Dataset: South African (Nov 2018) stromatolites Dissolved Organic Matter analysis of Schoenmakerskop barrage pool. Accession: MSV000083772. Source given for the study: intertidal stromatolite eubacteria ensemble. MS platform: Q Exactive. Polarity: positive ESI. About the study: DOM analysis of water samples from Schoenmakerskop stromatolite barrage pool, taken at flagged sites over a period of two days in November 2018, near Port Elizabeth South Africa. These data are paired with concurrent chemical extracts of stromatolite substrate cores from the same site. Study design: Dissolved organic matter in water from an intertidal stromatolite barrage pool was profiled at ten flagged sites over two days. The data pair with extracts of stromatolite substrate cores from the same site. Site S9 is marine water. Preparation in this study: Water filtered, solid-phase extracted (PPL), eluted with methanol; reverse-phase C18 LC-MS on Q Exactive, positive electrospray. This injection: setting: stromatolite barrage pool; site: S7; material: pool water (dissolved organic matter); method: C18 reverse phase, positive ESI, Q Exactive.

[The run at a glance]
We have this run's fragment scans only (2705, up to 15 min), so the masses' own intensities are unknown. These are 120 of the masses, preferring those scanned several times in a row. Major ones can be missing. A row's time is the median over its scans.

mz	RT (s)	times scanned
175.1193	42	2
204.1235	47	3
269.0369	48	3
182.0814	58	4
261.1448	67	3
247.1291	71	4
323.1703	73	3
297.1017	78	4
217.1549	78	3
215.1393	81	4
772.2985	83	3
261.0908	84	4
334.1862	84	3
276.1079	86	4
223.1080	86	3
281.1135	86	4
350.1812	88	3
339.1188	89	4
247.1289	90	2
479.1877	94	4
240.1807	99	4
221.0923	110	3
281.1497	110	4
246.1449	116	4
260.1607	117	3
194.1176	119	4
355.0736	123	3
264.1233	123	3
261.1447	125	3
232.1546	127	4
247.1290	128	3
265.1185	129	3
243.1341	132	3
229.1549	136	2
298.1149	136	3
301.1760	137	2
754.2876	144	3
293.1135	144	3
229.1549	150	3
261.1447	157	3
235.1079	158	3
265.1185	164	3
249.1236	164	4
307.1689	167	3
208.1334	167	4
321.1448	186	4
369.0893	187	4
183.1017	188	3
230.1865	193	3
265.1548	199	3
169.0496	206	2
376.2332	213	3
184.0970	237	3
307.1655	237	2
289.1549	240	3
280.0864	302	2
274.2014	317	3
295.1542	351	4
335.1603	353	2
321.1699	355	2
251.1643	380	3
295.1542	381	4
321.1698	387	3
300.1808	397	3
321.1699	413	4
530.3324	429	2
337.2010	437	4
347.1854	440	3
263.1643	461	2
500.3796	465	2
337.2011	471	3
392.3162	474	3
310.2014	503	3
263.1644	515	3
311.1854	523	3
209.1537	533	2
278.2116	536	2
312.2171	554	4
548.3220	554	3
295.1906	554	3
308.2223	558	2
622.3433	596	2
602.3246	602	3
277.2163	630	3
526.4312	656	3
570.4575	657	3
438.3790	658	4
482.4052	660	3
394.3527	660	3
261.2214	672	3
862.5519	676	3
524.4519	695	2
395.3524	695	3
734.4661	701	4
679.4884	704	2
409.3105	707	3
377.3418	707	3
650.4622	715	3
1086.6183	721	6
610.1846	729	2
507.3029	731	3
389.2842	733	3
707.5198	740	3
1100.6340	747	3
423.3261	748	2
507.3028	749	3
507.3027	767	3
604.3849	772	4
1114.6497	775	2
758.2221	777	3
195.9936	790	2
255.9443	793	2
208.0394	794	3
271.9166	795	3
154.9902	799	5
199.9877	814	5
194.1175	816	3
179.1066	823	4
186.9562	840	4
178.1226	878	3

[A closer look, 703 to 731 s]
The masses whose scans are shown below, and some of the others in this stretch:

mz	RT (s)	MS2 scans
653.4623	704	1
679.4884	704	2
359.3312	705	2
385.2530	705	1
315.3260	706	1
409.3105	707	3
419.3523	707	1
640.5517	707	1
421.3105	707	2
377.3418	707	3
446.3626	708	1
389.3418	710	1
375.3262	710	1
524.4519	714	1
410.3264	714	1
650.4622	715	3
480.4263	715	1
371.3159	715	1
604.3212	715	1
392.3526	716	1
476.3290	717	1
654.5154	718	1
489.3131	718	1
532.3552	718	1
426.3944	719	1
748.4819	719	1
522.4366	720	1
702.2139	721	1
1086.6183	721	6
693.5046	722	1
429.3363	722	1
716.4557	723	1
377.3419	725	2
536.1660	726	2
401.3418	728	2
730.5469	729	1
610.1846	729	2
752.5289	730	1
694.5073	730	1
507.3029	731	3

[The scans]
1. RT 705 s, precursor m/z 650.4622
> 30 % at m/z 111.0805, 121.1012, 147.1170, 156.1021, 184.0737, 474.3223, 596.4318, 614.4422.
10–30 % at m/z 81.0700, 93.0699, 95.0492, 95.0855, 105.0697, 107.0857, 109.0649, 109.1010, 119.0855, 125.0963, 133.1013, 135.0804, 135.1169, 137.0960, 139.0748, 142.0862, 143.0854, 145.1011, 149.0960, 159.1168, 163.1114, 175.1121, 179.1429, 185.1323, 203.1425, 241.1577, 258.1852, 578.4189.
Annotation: Candidate ion formulas, none certain: C37H64NO8+ 0.76. If C37H64NO8+: fragment formulas: 614.4422 C37H60NO6+, 596.4318 C37H58NO5+, 578.4189 C37H56NO4+, 474.3223 C28H44NO5+, 258.1852 C17H24NO+, 241.1577 C17H21O+, 203.1425 C14H19O+, 185.1323 C14H17+, 179.1429 C12H19O+, 175.1121 C12H15O+, 163.1114 C11H15O+, 159.1168 C12H15+, 156.1021 C8H14NO2+, 149.0960 C10H13O+, 147.1170 C11H15+, 143.0854 C11H11+, 142.0862 C7H12NO2+, 139.0748 C8H11O2+, 137.0960 C9H13O+, 135.1169 C10H15+, 135.0804 C9H11O+, 125.0963 C8H13O+, 119.0855 C9H11+, 111.0805 C7H11O+, 109.1010 C8H13+, 109.0649 C7H9O+, 107.0857 C8H11+, 105.0697 C8H9+, 95.0855 C7H11+, 95.0492 C6H7O+, 93.0699 C7H9+, 81.0700 C6H9+. Mass differences fit 2 H2O to 614.4422.

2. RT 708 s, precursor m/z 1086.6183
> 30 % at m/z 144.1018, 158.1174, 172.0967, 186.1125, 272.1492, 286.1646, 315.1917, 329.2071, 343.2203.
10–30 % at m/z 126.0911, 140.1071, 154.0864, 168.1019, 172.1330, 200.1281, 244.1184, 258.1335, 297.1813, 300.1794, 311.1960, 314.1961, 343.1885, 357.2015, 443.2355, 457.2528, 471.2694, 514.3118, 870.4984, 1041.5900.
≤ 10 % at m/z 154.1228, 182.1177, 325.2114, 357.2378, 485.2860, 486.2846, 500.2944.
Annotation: Fragments with one fitting formula: 172.1330 C9H18NO2+, 172.0967 C8H14NO3+, 168.1019 C9H14NO2+, 158.1174 C8H16NO2+, 154.1228 C9H16NO+, 154.0864 C8H12NO2+, 144.1018 C7H14NO2+, 140.1071 C8H14NO+, 126.0911 C7H12NO+.

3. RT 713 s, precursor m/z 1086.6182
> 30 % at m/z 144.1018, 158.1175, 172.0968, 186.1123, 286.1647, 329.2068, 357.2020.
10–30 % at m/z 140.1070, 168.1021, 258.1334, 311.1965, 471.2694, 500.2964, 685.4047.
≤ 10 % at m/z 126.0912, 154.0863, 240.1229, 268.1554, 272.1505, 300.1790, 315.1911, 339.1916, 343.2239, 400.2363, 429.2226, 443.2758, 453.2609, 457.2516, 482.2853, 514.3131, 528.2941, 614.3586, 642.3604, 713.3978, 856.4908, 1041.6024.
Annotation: Tentatively CCC1NC(=O)C(C)OC(=O)C(C(C)C)NC(=O)C(C(C)C)OC(=O)C(C(C)C)NC(=O)C(C)OC(=O)C(C(C)C)NC(=O)C(C(C)C)OC(=O)C(C(C)C)NC(=O)C(C)OC(=O)C(C)NC(=O)C(C(C)C)OC1=O or a related isomer (C51H84N6O18, [M+NH4]+). Likely class: Peptidomimetics.
Peaks:
  685.4047: C38H57N2O9+
  357.2020: C17H29N2O6+
  343.2239: C18H27N6O+
  329.2068: C16H29N2O5+
  311.1965: C16H27N2O4+
  286.1647: C14H24NO5+
  268.1554: C15H18N5+
  258.1334: C12H20NO5+
  240.1229: C12H18NO4+
  186.1123: C9H16NO3+
  172.0968: C8H14NO3+
  168.1021: C9H14NO2+
  158.1175: C8H16NO2+
  154.0863: C8H12NO2+
  144.1018: C7H14NO2+
  140.1070: C8H14NO+

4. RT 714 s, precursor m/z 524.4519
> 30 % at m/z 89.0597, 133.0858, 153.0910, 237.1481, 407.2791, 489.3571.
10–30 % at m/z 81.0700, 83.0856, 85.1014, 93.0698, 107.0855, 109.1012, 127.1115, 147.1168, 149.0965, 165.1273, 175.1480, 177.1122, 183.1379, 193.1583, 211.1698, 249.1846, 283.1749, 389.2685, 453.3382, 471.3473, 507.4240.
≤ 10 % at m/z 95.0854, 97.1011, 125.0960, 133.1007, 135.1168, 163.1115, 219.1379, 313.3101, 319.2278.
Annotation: Tentatively CCCCCCCCCCCCCCCCOCCOCCOCCOCCOCCOCCO or a related isomer (C28H58O7, [M+NH4]+).
Possible structures for C28H58O7 [M+NH4]+ (probability):
  CCCCCCCCCCCCCCCCOCCOCCOCCOCCOCCOCCO (0.37)
  not listed (0.63)
Peaks:
  507.4240: C28H59O7+ loss of NH3
  283.1749: C12H27O7+
  249.1846: C16H25O2+
  237.1481: C14H21O3+
  219.1379: C14H19O2+
  211.1698: C13H23O2+
  193.1583: C13H21O+
  183.1379: C11H19O2+
  175.1480: C13H19+
  165.1273: C11H17O+
  163.1115: C11H15O+
  153.0910: C9H13O2+
  149.0965: C10H13O+
  147.1168: C11H15+
  135.1168: C10H15+
  127.1115: C8H15O+
  125.0960: C8H13O+
  109.1012: C8H13+
  107.0855: C8H11+
  97.1011: C7H13+
  95.0854: C7H11+
  93.0698: C7H9+
  85.1014: C6H13+
  83.0856: C6H11+
  81.0700: C6H9+

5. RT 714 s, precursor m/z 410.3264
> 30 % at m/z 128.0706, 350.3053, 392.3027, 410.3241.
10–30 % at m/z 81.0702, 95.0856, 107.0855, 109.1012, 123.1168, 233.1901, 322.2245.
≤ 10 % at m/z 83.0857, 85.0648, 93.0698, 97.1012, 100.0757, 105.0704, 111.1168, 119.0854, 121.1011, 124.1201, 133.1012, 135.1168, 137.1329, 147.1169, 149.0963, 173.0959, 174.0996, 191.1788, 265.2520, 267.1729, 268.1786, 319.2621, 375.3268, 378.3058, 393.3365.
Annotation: Ion C24H44NO4+, likely [M+H]+ of C24H43NO4; structure open.
Peaks:
  410.3241: C24H44NO4+ precursor
  350.3053: C22H40NO2+ loss of C2H4O2
  319.2621: C21H35O2+ loss of C3H9NO2
  265.2520: C18H33O+
  233.1901: C16H25O+
  191.1788: C14H23+
  173.0959: C12H13O+
  149.0963: C10H13O+
  147.1169: C11H15+
  135.1168: C10H15+
  128.0706: C6H10NO2+
  123.1168: C9H15+
  111.1168: C8H15+
  109.1012: C8H13+
  107.0855: C8H11+
  105.0704: C8H9+
  100.0757: C5H10NO+
  97.1012: C7H13+
  95.0856: C7H11+
  93.0698: C7H9+
  85.0648: C5H9O+
  83.0857: C6H11+
  81.0702: C6H9+

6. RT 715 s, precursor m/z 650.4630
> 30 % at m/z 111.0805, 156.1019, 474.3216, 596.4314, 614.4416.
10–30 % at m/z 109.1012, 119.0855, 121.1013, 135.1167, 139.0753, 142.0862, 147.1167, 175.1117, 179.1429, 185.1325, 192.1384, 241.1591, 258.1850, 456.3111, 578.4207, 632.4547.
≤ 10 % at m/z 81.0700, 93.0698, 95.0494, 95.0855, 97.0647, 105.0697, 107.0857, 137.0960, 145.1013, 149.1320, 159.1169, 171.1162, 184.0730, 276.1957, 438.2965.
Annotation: Best ion formula, uncertain: C37H64NO8+.
Peaks:
  614.4416: C37H60NO6+ loss of 2 H2O
  596.4314: C37H58NO5+ loss of 3 H2O
  578.4207: C37H56NO4+
  474.3216: C28H44NO5+
  276.1957: C17H26NO2+
  258.1850: C17H24NO+
  241.1591: C17H21O+
  192.1384: C12H18NO+
  185.1325: C14H17+
  179.1429: C12H19O+
  175.1117: C12H15O+
  171.1162: C13H15+
  159.1169: C12H15+
  156.1019: C8H14NO2+
  149.1320: C11H17+
  147.1167: C11H15+
  142.0862: C7H12NO2+
  139.0753: C8H11O2+
  137.0960: C9H13O+
  135.1167: C10H15+
  119.0855: C9H11+
  111.0805: C7H11O+
  109.1012: C8H13+
  107.0857: C8H11+
  105.0697: C8H9+
  97.0647: C6H9O+
  95.0855: C7H11+
  95.0494: C6H7O+
  93.0698: C7H9+
  81.0700: C6H9+

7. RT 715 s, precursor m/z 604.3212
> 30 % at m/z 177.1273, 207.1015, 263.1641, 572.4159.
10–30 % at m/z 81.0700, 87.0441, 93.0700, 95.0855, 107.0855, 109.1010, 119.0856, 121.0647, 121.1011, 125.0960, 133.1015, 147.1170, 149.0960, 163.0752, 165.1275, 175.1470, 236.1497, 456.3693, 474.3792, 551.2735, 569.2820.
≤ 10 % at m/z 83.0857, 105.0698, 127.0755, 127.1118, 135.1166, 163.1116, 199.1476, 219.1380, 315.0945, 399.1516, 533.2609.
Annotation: Fragments with one fitting formula: 165.1275 C11H17O+, 163.1116 C11H15O+, 149.0960 C10H13O+, 147.1170 C11H15+, 135.1166 C10H15+, 127.1118 C8H15O+, 127.0755 C7H11O2+, 125.0960 C8H13O+, 121.0647 C8H9O+, 119.0856 C9H11+, 109.1010 C8H13+, 107.0855 C8H11+, 105.0698 C8H9+, 95.0855 C7H11+, 93.0700 C7H9+, 87.0441 C4H7O2+, 83.0857 C6H11+, 81.0700 C6H9+.

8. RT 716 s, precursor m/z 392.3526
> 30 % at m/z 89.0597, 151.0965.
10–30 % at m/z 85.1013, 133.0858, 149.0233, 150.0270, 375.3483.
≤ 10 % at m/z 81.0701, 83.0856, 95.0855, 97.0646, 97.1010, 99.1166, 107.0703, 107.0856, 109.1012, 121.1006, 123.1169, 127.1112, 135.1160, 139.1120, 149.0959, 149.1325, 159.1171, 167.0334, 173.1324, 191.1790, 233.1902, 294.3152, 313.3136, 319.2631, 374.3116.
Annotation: Best ion formula, uncertain: C25H46NO2+. This scan alone may not settle the call.
Peaks:
  375.3483: C25H45NO+•
  319.2631: C21H35O2+ loss of C4H11N
  294.3152: C20H40N+ loss of C5H6O2
  233.1902: C16H25O+
  109.1012: C8H13+
  97.1010: C7H13+
  97.0646: C6H9O+
  95.0855: C7H11+
  85.1013: C6H13+
  83.0856: C6H11+
  81.0701: C6H9+

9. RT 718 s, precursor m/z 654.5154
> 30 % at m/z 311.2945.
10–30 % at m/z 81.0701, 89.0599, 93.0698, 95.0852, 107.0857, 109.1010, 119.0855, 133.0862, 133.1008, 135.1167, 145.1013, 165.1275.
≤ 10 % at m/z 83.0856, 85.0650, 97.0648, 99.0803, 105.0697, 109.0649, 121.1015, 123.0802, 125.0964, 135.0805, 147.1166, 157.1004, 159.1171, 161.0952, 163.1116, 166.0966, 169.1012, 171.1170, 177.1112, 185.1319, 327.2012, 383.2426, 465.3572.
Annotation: Ion C34H72NO10+, likely [M+NH4]+ of C34H68O10; structure open.
Possible structures for C34H68O10 [M+NH4]+ (probability):
  CCCCCCCCCCCCCCCCCC(=O)OCCOCCOCCOCCOCCOCCOCCOCCO (0.26)
  not listed (0.74)
Peaks:
  327.2012: C14H31O8+
  311.2945: C20H39O2+
  185.1319: C14H17+
  171.1170: C13H15+
  169.1012: C13H13+
  165.1275: C11H17O+
  163.1116: C11H15O+
  161.0952: C11H13O+
  159.1171: C12H15+
  157.1004: C12H13+
  147.1166: C11H15+
  135.1167: C10H15+
  135.0805: C9H11O+
  125.0964: C8H13O+
  119.0855: C9H11+
  109.1010: C8H13+
  109.0649: C7H9O+
  107.0857: C8H11+
  105.0697: C8H9+
  99.0803: C6H11O+
  97.0648: C6H9O+
  95.0852: C7H11+
  93.0698: C7H9+
  85.0650: C5H9O+
  83.0856: C6H11+
  81.0701: C6H9+

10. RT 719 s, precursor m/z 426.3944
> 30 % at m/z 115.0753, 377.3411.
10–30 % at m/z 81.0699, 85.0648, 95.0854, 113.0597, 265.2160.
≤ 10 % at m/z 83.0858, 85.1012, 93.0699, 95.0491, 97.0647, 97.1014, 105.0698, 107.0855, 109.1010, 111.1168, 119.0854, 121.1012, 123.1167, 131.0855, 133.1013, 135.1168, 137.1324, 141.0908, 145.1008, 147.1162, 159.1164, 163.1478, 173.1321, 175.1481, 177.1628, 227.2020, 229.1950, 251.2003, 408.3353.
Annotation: Best ion formula, uncertain: C26H52NO3+.
Peaks:
  377.3411: C25H45O2+
  229.1950: C17H25+
  163.1478: C12H19+
  159.1164: C12H15+
  141.0908: C8H13O2+
  137.1324: C10H17+
  135.1168: C10H15+
  123.1167: C9H15+
  119.0854: C9H11+
  115.0753: C6H11O2+
  113.0597: C6H9O2+
  109.1010: C8H13+
  107.0855: C8H11+
  105.0698: C8H9+
  97.0647: C6H9O+
  95.0854: C7H11+
  93.0699: C7H9+
  85.0648: C5H9O+
  83.0858: C6H11+
  81.0699: C6H9+

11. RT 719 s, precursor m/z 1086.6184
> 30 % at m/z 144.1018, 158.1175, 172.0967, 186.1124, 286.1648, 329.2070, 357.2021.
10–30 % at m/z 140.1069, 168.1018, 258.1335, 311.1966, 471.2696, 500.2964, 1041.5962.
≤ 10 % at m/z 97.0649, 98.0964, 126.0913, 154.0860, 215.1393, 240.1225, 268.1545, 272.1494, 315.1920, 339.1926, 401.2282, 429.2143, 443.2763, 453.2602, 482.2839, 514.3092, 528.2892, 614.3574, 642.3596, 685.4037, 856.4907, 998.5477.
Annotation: Tentatively CCC1NC(=O)C(C)OC(=O)C(C(C)C)NC(=O)C(C(C)C)OC(=O)C(C(C)C)NC(=O)C(C)OC(=O)C(C(C)C)NC(=O)C(C(C)C)OC(=O)C(C(C)C)NC(=O)C(C)OC(=O)C(C)NC(=O)C(C(C)C)OC1=O or a related isomer (C51H84N6O18, [M+NH4]+). Likely class: Peptidomimetics.
Peaks:
  1041.5962: C50H85N6O17+ loss of CH3NO
  482.2839: C36H36N+
  339.1926: C18H23N6O+
  329.2070: C16H29N2O5+
  311.1966: C16H27N2O4+
  286.1648: C14H24NO5+
  272.1494: C13H22NO5+
  268.1545: C14H22NO4+
  258.1335: C12H20NO5+
  240.1225: C12H18NO4+
  215.1393: C10H19N2O3+
  186.1124: C9H16NO3+
  172.0967: C8H14NO3+
  168.1018: C9H14NO2+
  158.1175: C8H16NO2+
  154.0860: C8H12NO2+
  144.1018: C7H14NO2+
  140.1069: C8H14NO+
  126.0913: C7H12NO+
  98.0964: C6H12N+

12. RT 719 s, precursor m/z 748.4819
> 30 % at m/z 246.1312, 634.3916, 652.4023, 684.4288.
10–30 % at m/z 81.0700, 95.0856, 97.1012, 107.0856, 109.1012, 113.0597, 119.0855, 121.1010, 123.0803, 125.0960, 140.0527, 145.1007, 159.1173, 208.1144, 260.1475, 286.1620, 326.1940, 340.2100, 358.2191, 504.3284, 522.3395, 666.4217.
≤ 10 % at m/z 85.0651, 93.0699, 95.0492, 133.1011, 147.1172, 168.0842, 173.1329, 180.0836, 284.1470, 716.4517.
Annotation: Fragments with one fitting formula: 173.1329 C13H17+, 159.1173 C12H15+, 147.1172 C11H15+, 125.0960 C8H13O+, 119.0855 C9H11+, 113.0597 C6H9O2+, 109.1012 C8H13+, 107.0856 C8H11+, 97.1012 C7H13+, 95.0856 C7H11+, 95.0492 C6H7O+, 93.0699 C7H9+, 85.0651 C5H9O+, 81.0700 C6H9+.

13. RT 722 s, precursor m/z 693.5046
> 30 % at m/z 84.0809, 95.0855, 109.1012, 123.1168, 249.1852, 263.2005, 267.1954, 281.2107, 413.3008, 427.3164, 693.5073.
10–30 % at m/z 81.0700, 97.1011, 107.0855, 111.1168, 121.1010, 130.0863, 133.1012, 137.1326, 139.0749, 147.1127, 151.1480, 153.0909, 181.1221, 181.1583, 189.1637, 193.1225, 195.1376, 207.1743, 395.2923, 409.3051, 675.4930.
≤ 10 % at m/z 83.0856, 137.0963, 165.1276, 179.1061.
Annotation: Ion C39H69N2O8+, likely [M+H]+ of C39H68N2O8; structure open.
Peaks:
  693.5073: C39H69N2O8+ precursor
  675.4930: C39H67N2O7+ loss of H2O
  427.3164: C23H43N2O5+
  413.3008: C22H41N2O5+
  409.3051: C23H41N2O4+
  281.2107: C17H29O3+
  267.1954: C16H27O3+
  263.2005: C17H27O2+
  249.1852: C16H25O2+
  207.1743: C14H23O+
  195.1376: C12H19O2+
  193.1225: C12H17O2+
  189.1637: C14H21+
  181.1583: C12H21O+
  181.1221: C11H17O2+
  179.1061: C11H15O2+
  165.1276: C11H17O+
  153.0909: C9H13O2+
  151.1480: C11H19+
  147.1127: C6H15N2O2+
  139.0749: C8H11O2+
  137.1326: C10H17+
  137.0963: C9H13O+
  130.0863: C6H12NO2+
  123.1168: C9H15+
  111.1168: C8H15+
  109.1012: C8H13+
  107.0855: C8H11+
  97.1011: C7H13+
  95.0855: C7H11+
  84.0809: C5H10N+
  83.0856: C6H11+
  81.0700: C6H9+

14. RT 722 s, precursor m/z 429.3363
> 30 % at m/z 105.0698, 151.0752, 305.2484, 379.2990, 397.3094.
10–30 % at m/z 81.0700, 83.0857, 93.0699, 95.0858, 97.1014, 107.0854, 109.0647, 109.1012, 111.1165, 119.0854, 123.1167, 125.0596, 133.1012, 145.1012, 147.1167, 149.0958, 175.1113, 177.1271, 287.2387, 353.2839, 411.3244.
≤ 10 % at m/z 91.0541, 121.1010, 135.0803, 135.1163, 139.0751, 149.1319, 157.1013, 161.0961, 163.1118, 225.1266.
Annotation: The ion is C28H45O3+. Likely class: Steroids and steroid derivatives.
Peaks:
  411.3244: C28H43O2+ loss of H2O
  397.3094: C27H41O2+ loss of CH4O
  379.2990: C27H39O+
  353.2839: C25H37O+ loss of C3H8O2
  305.2484: C20H33O2+
  225.1266: C16H17O+
  177.1271: C12H17O+
  175.1113: C12H15O+
  163.1118: C11H15O+
  161.0961: C11H13O+
  157.1013: C12H13+
  151.0752: C9H11O2+
  149.1319: C11H17+
  149.0958: C10H13O+
  147.1167: C11H15+
  139.0751: C8H11O2+
  135.1163: C10H15+
  135.0803: C9H11O+
  125.0596: C7H9O2+
  123.1167: C9H15+
  119.0854: C9H11+
  111.1165: C8H15+
  109.1012: C8H13+
  109.0647: C7H9O+
  107.0854: C8H11+
  105.0698: C8H9+
  97.1014: C7H13+
  95.0858: C7H11+
  93.0699: C7H9+
  91.0541: C7H7+
  83.0857: C6H11+
  81.0700: C6H9+

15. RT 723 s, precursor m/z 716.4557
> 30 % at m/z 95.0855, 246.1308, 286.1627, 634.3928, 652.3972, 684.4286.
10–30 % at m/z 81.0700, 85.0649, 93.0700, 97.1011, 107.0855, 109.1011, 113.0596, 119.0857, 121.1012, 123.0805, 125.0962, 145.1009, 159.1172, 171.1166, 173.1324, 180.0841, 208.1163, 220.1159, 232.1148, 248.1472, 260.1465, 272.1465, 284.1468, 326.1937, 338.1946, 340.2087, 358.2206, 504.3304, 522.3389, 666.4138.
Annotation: Mass differences fit CH4O to 684.4286. Fragments with one fitting formula: 173.1324 C13H17+, 171.1166 C13H15+, 159.1172 C12H15+, 125.0962 C8H13O+, 119.0857 C9H11+, 113.0596 C6H9O2+, 109.1011 C8H13+, 107.0855 C8H11+, 97.1011 C7H13+, 95.0855 C7H11+, 93.0700 C7H9+, 85.0649 C5H9O+, 81.0700 C6H9+.

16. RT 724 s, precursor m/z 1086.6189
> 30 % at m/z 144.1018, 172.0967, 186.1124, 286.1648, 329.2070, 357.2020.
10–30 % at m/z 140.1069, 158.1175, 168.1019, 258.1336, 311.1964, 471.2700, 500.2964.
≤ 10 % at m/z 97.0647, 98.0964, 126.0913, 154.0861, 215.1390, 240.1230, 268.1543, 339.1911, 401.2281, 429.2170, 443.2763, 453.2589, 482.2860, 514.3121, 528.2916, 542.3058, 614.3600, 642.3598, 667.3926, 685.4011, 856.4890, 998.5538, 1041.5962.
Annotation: Tentatively CCC1NC(=O)C(C)OC(=O)C(C(C)C)NC(=O)C(C(C)C)OC(=O)C(C(C)C)NC(=O)C(C)OC(=O)C(C(C)C)NC(=O)C(C(C)C)OC(=O)C(C(C)C)NC(=O)C(C)OC(=O)C(C)NC(=O)C(C(C)C)OC1=O or a related isomer (C51H84N6O18, [M+NH4]+). Likely class: Peptidomimetics.
Peaks:
  1041.5962: C50H85N6O17+ loss of CH3NO
  429.2170: C27H29N2O3+
  357.2020: C17H29N2O6+
  339.1911: C17H27N2O5+
  329.2070: C16H29N2O5+
  311.1964: C16H27N2O4+
  286.1648: C14H24NO5+
  268.1543: C14H22NO4+
  258.1336: C12H20NO5+
  240.1230: C12H18NO4+
  215.1390: C10H19N2O3+
  186.1124: C9H16NO3+
  172.0967: C8H14NO3+
  168.1019: C9H14NO2+
  158.1175: C8H16NO2+
  144.1018: C7H14NO2+
  140.1069: C8H14NO+

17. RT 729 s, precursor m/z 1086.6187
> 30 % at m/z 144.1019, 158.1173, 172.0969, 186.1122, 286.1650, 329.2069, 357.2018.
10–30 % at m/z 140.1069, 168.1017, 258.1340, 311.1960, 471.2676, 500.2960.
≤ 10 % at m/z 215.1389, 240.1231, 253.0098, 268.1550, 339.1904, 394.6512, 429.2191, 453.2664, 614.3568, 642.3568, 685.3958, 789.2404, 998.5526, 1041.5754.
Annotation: Tentatively CCC1NC(=O)C(C)OC(=O)C(C(C)C)NC(=O)C(C(C)C)OC(=O)C(C(C)C)NC(=O)C(C)OC(=O)C(C(C)C)NC(=O)C(C(C)C)OC(=O)C(C(C)C)NC(=O)C(C)OC(=O)C(C)NC(=O)C(C(C)C)OC1=O or a related isomer (C51H84N6O18, [M+NH4]+). Likely class: Peptidomimetics.
Peaks:
  998.5526: C48H80N5O17+ loss of C3H8N2O
  429.2191: C15H33N4O10+
  357.2018: C17H29N2O6+
  329.2069: C16H29N2O5+
  311.1960: C16H27N2O4+
  286.1650: C14H24NO5+
  240.1231: C12H18NO4+
  215.1389: C10H19N2O3+
  186.1122: C9H16NO3+
  172.0969: C8H14NO3+
  168.1017: C9H14NO2+
  158.1173: C8H16NO2+
  144.1019: C7H14NO2+
  140.1069: C8H14NO+

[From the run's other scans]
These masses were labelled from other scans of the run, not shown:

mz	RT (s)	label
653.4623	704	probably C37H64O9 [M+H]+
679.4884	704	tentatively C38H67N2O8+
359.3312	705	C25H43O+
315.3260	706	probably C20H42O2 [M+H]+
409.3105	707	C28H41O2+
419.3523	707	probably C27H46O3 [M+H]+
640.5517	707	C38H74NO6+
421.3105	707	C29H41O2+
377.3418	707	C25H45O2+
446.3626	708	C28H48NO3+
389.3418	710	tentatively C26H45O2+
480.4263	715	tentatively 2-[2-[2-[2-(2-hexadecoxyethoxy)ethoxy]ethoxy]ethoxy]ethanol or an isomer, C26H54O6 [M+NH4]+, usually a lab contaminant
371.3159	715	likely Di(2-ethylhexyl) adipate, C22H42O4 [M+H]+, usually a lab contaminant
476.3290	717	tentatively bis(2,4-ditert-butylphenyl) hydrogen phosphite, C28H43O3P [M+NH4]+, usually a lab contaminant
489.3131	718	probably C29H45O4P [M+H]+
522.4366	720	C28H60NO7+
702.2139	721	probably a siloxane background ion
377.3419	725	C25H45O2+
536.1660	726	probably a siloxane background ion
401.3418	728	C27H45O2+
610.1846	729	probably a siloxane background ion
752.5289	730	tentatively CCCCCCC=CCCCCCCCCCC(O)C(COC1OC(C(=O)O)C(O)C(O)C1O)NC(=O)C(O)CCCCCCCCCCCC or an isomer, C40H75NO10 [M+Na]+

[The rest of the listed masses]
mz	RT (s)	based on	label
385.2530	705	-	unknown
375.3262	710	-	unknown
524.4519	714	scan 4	tentatively CCCCCCCCCCCCCCCCOCCOCCOCCOCCOCCOCCO or an isomer, C28H58O7 [M+NH4]+, usually a lab contaminant
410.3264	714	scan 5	probably C24H43NO4 [M+H]+
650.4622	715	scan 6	tentatively C37H64NO8+
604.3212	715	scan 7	unknown
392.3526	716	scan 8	tentatively C25H46NO2+
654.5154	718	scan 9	probably C34H68O10 [M+NH4]+
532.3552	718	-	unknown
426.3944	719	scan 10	tentatively C26H52NO3+
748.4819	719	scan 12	unknown
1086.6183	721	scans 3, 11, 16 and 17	tentatively CCC1NC(=O)C(C)OC(=O)C(C(C)C)NC(=O)C(C(C)C)OC(=O)C(C(C)C)NC(=O)C(C)OC(=O)C(C(C)C)NC(=O)C(C(C)C)OC(=O)C(C(C)C)NC(=O)C(C)OC(=O)C(C)NC(=O)C(C(C)C)OC1=O or an isomer, C51H84N6O18 [M+NH4]+
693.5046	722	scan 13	probably C39H68N2O8 [M+H]+
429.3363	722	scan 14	C28H45O3+
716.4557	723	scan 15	unknown
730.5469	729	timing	probably [M+H]+ of the molecule that gives 752.5289 (C40H75NO10)
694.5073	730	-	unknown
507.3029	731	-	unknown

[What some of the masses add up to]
- At 730 s, 2 masses probably come from one molecule, tentatively CCCCCCC=CCCCCCCCCCC(O)C(COC1OC(C(=O)O)C(O)C(O)C1O)NC(=O)C(O)CCCCCCCCCCCC or an isomer (C40H75NO10): 752.5289 [M+Na]+ and 730.5469 [M+H]+.